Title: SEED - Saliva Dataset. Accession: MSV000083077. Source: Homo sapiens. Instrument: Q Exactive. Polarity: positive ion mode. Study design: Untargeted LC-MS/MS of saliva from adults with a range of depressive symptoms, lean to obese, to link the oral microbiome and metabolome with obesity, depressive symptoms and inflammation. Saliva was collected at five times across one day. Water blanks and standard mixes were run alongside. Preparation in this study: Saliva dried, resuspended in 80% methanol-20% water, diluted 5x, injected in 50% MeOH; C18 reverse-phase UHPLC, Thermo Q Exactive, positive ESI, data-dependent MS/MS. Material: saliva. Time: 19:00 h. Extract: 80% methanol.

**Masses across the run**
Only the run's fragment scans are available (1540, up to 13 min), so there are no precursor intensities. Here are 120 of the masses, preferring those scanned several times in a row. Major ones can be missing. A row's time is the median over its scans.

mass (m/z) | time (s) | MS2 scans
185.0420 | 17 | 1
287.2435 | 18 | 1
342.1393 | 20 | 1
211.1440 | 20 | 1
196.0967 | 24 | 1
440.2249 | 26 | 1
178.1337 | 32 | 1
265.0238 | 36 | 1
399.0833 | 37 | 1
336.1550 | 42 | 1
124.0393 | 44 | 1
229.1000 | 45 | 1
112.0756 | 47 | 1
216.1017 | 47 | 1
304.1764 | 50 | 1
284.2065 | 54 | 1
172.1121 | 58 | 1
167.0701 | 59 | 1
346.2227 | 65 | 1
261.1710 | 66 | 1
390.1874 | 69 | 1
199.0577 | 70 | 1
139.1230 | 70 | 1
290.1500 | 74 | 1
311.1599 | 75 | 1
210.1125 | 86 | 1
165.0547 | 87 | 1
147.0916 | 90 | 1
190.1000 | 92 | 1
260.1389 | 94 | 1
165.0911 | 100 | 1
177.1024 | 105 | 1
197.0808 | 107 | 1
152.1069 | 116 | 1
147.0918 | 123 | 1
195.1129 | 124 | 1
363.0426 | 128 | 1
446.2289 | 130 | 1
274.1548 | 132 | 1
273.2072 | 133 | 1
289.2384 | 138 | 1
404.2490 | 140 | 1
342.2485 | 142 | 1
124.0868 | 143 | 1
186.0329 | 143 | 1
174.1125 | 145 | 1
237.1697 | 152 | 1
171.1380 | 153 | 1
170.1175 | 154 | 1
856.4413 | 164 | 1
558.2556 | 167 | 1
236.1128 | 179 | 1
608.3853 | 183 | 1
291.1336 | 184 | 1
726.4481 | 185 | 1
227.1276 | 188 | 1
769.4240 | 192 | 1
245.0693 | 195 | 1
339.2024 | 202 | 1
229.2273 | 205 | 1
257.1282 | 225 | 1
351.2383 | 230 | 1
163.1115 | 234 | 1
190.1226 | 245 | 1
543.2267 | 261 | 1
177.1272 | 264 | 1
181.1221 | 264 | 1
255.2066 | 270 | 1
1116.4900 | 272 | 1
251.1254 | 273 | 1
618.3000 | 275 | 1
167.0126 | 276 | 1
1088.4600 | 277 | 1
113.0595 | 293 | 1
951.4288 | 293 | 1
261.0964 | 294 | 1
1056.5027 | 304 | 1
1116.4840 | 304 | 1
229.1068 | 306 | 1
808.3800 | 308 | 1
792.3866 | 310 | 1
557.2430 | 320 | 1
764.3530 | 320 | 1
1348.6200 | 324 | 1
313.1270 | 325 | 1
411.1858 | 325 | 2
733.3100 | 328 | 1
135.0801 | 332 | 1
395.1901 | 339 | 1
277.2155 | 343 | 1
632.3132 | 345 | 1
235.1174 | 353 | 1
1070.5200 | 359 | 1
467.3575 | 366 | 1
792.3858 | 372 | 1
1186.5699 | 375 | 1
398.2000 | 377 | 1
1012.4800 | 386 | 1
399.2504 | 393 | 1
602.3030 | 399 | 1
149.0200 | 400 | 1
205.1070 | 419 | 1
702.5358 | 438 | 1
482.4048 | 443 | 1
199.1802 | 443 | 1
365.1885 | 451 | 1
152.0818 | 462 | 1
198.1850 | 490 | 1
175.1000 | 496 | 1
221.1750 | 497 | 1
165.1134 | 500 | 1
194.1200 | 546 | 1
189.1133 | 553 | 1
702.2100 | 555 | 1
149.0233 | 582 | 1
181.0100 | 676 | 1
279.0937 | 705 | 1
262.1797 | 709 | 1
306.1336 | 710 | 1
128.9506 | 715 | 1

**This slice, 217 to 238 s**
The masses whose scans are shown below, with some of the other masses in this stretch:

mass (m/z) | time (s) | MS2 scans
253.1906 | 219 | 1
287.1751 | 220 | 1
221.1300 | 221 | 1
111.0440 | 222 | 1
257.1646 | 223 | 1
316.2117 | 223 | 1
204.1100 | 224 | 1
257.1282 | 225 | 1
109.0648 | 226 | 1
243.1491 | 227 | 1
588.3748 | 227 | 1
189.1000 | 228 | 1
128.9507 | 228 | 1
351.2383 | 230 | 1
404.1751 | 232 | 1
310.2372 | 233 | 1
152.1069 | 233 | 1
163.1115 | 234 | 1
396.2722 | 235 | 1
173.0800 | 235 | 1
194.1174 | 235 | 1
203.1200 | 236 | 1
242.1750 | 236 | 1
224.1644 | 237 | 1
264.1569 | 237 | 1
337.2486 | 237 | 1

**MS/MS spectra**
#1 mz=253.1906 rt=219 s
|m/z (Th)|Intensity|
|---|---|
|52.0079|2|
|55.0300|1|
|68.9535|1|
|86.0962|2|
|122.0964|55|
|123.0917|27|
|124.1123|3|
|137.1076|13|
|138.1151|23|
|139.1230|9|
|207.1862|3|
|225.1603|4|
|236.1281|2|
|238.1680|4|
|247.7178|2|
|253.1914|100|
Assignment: Likely formula C14H24N2O2 ([M+H]+, ion C14H25N2O2+). Likely class: Carboxylic acids and derivatives.
Fragment ions: 122.0964: C8H12N+; 123.0917: C7H11N2+; 124.1123: C8H14N+; 137.1076: C8H13N2+; 139.1230: C8H15N2+; 207.1862: C13H23N2+; 225.1603: C12H21N2O2+; 253.1914: C14H25N2O2+ precursor

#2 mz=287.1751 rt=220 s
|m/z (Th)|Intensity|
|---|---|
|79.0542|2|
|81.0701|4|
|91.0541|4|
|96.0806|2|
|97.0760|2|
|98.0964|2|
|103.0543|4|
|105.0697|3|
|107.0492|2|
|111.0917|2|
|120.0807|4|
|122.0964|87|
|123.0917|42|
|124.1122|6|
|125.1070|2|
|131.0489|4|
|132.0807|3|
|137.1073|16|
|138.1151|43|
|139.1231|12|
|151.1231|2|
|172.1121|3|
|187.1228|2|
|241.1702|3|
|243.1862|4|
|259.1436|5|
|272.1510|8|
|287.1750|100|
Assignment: Likely formula C17H22N2O2 ([M+H]+, ion C17H23N2O2+).
Fragment ions: 81.0701: C6H9+; 91.0541: C7H7+; 103.0543: C8H7+; 120.0807: C8H10N+; 122.0964: C8H12N+; 123.0917: C7H11N2+; 124.1122: C8H14N+; 131.0489: C9H7O+; 137.1073: C8H13N2+; 139.1231: C8H15N2+; 243.1862: C16H23N2+; 259.1436: C15H19N2O2+; 287.1750: C17H23N2O2+ precursor

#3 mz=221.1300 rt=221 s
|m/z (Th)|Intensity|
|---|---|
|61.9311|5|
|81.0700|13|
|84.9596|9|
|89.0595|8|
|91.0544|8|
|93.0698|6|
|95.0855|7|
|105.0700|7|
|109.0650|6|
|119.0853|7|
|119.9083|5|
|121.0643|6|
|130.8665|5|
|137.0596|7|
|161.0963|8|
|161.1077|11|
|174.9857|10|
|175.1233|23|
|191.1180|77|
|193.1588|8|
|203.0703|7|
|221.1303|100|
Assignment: By mass alone: 161.1077 C10H13N2+, 119.0853 C9H11+, 109.0650 C7H9O+, 105.0700 C8H9+, 95.0855 C7H11+, 93.0698 C7H9+, 91.0544 C7H7+, 89.0595 C4H9O2+, 81.0700 C6H9+.

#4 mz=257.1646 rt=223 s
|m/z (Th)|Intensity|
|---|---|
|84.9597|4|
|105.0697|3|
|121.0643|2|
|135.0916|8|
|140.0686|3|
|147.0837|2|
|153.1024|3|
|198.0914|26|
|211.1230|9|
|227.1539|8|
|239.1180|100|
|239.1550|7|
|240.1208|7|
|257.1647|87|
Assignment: Tentative composition C16H21N2O+.

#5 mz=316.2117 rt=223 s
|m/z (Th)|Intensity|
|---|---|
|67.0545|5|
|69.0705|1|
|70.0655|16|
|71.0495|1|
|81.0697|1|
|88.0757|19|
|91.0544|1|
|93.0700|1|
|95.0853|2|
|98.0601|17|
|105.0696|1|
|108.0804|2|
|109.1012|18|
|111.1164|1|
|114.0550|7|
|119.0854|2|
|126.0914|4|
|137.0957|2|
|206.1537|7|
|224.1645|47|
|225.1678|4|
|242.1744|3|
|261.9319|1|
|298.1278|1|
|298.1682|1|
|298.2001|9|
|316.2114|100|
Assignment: Likely formula C16H29NO5 ([M+H]+, ion C16H30NO5+).
Fragment ions: 67.0545: C5H7+; 70.0655: C4H8N+; 88.0757: C4H10NO+; 98.0601: C5H8NO+; 109.1012: C8H13+; 114.0550: C5H8NO2+; 119.0854: C9H11+; 126.0914: C7H12NO+; 137.0957: C9H13O+; 206.1537: C13H20NO+; 224.1645: C13H22NO2+; 242.1744: C13H24NO3+; 298.2001: C16H28NO4+; 316.2114: C16H30NO5+ precursor

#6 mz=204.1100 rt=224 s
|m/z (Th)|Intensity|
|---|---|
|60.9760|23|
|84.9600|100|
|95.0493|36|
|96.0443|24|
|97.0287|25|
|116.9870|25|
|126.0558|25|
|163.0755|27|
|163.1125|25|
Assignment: By mass alone: 96.0443 C5H6NO+, 95.0493 C6H7O+.

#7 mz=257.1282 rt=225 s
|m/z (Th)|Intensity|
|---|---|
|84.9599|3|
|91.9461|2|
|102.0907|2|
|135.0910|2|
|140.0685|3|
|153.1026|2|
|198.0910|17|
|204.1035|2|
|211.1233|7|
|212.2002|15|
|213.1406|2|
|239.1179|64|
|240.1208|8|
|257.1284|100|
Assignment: Composition C15H17N2O2+; not identified further.
Fragment ions: 198.0910: C13H12NO+; 211.1233: C14H15N2+; 239.1179: C15H15N2O+; 257.1284: C15H17N2O2+ precursor

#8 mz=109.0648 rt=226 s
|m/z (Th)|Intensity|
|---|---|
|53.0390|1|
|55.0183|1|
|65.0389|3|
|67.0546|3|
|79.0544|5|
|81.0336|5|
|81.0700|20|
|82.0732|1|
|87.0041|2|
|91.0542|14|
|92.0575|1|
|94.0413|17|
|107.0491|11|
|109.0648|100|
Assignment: Likely formula C7H8O ([M+H]+, ion C7H9O+).
Structure candidates for C7H8O [M+H]+, most likely first: Benzyl alcohol, OCc1ccccc1 (0.06); p-cresol, Cc1ccc(O)cc1 (0.04); O-Cresol, Cc1ccccc1O (0.04); none of these (0.86)
Fragment ions: 55.0183: C3H3O+; 65.0389: C5H5+; 67.0546: C5H7+; 79.0544: C6H7+; 81.0336: C5H5O+; 81.0700: C6H9+; 91.0542: C7H7+; 94.0413: C6H6O+•; 109.0648: C7H9O+ precursor

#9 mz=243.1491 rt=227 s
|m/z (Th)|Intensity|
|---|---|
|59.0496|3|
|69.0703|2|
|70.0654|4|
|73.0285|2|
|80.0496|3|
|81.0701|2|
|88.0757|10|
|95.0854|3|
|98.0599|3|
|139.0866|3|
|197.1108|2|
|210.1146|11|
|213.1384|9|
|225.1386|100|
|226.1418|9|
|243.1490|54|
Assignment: Likely formula C15H18N2O ([M+H]+, ion C15H19N2O+).
Fragment ions: 88.0757: C4H10NO+; 210.1146: C14H14N2+•; 213.1384: C14H17N2+; 225.1386: C15H17N2+; 243.1490: C15H19N2O+ precursor

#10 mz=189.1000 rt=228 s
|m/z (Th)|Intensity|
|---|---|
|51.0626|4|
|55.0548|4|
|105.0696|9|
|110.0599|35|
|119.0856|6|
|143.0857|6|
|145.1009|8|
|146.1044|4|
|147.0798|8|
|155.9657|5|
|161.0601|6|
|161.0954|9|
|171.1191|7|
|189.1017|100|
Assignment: By mass alone: 145.1009 C11H13+, 119.0856 C9H11+, 110.0599 C6H8NO+, 105.0696 C8H9+, 55.0548 C4H7+.

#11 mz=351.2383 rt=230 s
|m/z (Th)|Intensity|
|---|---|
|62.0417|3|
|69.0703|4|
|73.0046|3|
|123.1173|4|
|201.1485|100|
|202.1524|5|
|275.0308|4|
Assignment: Formula candidates: C17H35O7+, score 0.49.

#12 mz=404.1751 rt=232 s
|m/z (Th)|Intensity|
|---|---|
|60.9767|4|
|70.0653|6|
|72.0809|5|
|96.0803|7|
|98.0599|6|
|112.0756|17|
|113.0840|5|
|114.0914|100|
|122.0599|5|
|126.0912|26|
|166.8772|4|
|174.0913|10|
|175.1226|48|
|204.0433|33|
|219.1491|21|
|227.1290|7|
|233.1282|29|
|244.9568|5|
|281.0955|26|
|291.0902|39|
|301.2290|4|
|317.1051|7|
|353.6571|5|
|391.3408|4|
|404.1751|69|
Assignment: By mass alone: 126.0912 C7H12NO+, 122.0599 C7H8NO+, 114.0914 C6H12NO+, 112.0756 C6H10NO+, 98.0599 C5H8NO+, 96.0803 C6H10N+, 72.0809 C4H10N+, 70.0653 C4H8N+.

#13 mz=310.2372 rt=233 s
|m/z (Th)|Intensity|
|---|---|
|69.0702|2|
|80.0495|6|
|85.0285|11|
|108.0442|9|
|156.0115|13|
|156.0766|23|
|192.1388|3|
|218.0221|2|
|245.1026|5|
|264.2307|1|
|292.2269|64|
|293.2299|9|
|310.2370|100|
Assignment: Tentative composition C18H32NO3+. Another ion of the same compound would help confirm this.
Fragment ions: 80.0495: C5H6N+; 85.0285: C4H5O2+; 108.0442: C6H6NO+; 192.1388: C12H18NO+; 292.2269: C18H30NO2+; 310.2370: C18H32NO3+ precursor

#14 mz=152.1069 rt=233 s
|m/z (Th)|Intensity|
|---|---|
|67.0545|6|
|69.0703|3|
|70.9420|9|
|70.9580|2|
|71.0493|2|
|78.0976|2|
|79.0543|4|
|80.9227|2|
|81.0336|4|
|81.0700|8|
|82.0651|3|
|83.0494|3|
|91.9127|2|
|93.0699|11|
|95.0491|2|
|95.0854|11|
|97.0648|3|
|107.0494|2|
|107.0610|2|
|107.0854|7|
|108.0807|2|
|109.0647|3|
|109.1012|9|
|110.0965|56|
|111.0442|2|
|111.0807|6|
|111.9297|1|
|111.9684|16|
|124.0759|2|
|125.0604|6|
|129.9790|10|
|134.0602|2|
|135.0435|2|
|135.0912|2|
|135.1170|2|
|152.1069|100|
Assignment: Composition C9H14NO+; not identified further.
Fragment ions: 67.0545: C5H7+; 69.0703: C5H9+; 79.0543: C6H7+; 81.0336: C5H5O+; 81.0700: C6H9+; 82.0651: C5H8N+; 83.0494: C5H7O+; 93.0699: C7H9+; 95.0854: C7H11+; 97.0648: C6H9O+; 107.0854: C8H11+; 108.0807: C7H10N+; 109.0647: C7H9O+; 109.1012: C8H13+; 110.0965: C7H12N+; 111.0807: C7H11O+; 152.1069: C9H14NO+ precursor

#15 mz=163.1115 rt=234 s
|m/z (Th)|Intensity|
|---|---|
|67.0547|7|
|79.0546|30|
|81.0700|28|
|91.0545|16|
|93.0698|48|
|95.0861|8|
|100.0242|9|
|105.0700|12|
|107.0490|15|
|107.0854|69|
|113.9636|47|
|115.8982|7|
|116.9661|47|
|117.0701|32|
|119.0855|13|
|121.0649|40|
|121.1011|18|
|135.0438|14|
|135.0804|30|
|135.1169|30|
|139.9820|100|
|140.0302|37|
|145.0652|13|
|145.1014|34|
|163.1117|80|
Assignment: Composition C11H15O+; not identified further.
Fragment ions: 67.0547: C5H7+; 79.0546: C6H7+; 81.0700: C6H9+; 91.0545: C7H7+; 93.0698: C7H9+; 95.0861: C7H11+; 105.0700: C8H9+; 107.0490: C7H7O+; 107.0854: C8H11+; 117.0701: C9H9+; 119.0855: C9H11+; 121.0649: C8H9O+; 121.1011: C9H13+; 135.0804: C9H11O+; 135.1169: C10H15+; 145.1014: C11H13+; 163.1117: C11H15O+ precursor

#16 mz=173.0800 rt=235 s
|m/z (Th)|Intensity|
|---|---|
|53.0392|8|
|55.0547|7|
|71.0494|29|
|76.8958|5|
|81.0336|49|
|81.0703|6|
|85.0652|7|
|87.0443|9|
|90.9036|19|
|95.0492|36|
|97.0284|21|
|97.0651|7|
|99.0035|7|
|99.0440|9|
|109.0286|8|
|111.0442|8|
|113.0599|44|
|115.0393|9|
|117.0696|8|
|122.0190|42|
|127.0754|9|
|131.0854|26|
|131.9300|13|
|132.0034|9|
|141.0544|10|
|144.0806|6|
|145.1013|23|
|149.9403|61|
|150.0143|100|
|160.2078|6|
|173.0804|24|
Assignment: Tentative composition C8H13O4+.

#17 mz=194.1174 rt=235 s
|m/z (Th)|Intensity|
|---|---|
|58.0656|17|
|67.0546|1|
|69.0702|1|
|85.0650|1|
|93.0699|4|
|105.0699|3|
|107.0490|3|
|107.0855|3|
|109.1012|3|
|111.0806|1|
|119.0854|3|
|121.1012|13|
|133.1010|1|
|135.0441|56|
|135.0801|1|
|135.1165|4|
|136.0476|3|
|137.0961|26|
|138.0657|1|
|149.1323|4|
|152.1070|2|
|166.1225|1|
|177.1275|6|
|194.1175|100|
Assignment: Composition C11H16NO2+; not identified further.
Fragment ions: 58.0656: C3H8N+; 93.0699: C7H9+; 105.0699: C8H9+; 107.0490: C7H7O+; 107.0855: C8H11+; 109.1012: C8H13+; 119.0854: C9H11+; 121.1012: C9H13+; 135.0441: C8H7O2+; 135.1165: C10H15+; 137.0961: C9H13O+; 194.1175: C11H16NO2+ precursor

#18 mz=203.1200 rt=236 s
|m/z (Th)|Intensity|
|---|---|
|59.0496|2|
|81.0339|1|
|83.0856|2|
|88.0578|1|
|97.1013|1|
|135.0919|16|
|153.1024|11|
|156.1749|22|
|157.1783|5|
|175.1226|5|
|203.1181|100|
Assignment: By mass alone: 135.0919 C8H11N2+, 97.1013 C7H13+, 83.0856 C6H11+, 59.0496 C3H7O+.

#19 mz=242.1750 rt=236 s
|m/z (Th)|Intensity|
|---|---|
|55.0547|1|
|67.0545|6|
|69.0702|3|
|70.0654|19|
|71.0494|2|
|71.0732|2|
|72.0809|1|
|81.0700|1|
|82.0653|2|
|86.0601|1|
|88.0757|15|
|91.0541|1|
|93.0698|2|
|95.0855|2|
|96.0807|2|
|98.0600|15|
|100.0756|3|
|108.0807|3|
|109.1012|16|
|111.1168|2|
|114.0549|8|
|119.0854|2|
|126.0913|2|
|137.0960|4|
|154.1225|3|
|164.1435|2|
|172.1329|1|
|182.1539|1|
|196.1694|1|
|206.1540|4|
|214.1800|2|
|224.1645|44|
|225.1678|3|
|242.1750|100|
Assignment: Composition C13H24NO3+; not identified further.
Fragment ions: 67.0545: C5H7+; 69.0702: C5H9+; 70.0654: C4H8N+; 88.0757: C4H10NO+; 95.0855: C7H11+; 96.0807: C6H10N+; 98.0600: C5H8NO+; 100.0756: C5H10NO+; 108.0807: C7H10N+; 109.1012: C8H13+; 111.1168: C8H15+; 114.0549: C5H8NO2+; 119.0854: C9H11+; 126.0913: C7H12NO+; 137.0960: C9H13O+; 154.1225: C9H16NO+; 164.1435: C11H18N+; 206.1540: C13H20NO+; 214.1800: C12H24NO2+; 224.1645: C13H22NO2+; 242.1750: C13H24NO3+ precursor

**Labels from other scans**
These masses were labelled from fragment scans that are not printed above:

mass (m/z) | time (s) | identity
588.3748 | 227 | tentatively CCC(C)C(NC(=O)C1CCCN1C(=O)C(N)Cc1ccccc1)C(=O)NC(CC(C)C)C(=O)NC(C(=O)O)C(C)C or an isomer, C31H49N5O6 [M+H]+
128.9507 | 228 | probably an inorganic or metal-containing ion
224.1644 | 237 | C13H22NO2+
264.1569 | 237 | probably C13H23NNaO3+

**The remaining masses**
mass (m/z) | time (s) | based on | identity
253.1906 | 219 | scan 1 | probably C14H24N2O2 [M+H]+
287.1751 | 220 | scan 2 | probably C17H22N2O2 [M+H]+
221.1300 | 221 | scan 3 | no label
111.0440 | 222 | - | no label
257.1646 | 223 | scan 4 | tentatively C16H21N2O+
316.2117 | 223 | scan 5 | probably C16H29NO5 [M+H]+
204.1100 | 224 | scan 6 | no label
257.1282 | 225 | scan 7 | C15H17N2O2+
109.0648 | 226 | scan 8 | probably C7H8O [M+H]+
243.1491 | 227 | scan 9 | probably C15H18N2O [M+H]+
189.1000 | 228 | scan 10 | no label
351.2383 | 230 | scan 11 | no label
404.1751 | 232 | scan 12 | no label
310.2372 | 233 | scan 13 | tentatively C18H32NO3+
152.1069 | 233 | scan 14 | C9H14NO+
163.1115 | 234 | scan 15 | C11H15O+
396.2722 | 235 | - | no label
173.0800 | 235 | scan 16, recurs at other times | tentatively C8H13O4+ (perhaps background, or a peak's tail)
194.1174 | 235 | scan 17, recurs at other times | C11H16NO2+ (perhaps background, or a peak's tail)
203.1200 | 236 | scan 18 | no label
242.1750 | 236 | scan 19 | C13H24NO3+
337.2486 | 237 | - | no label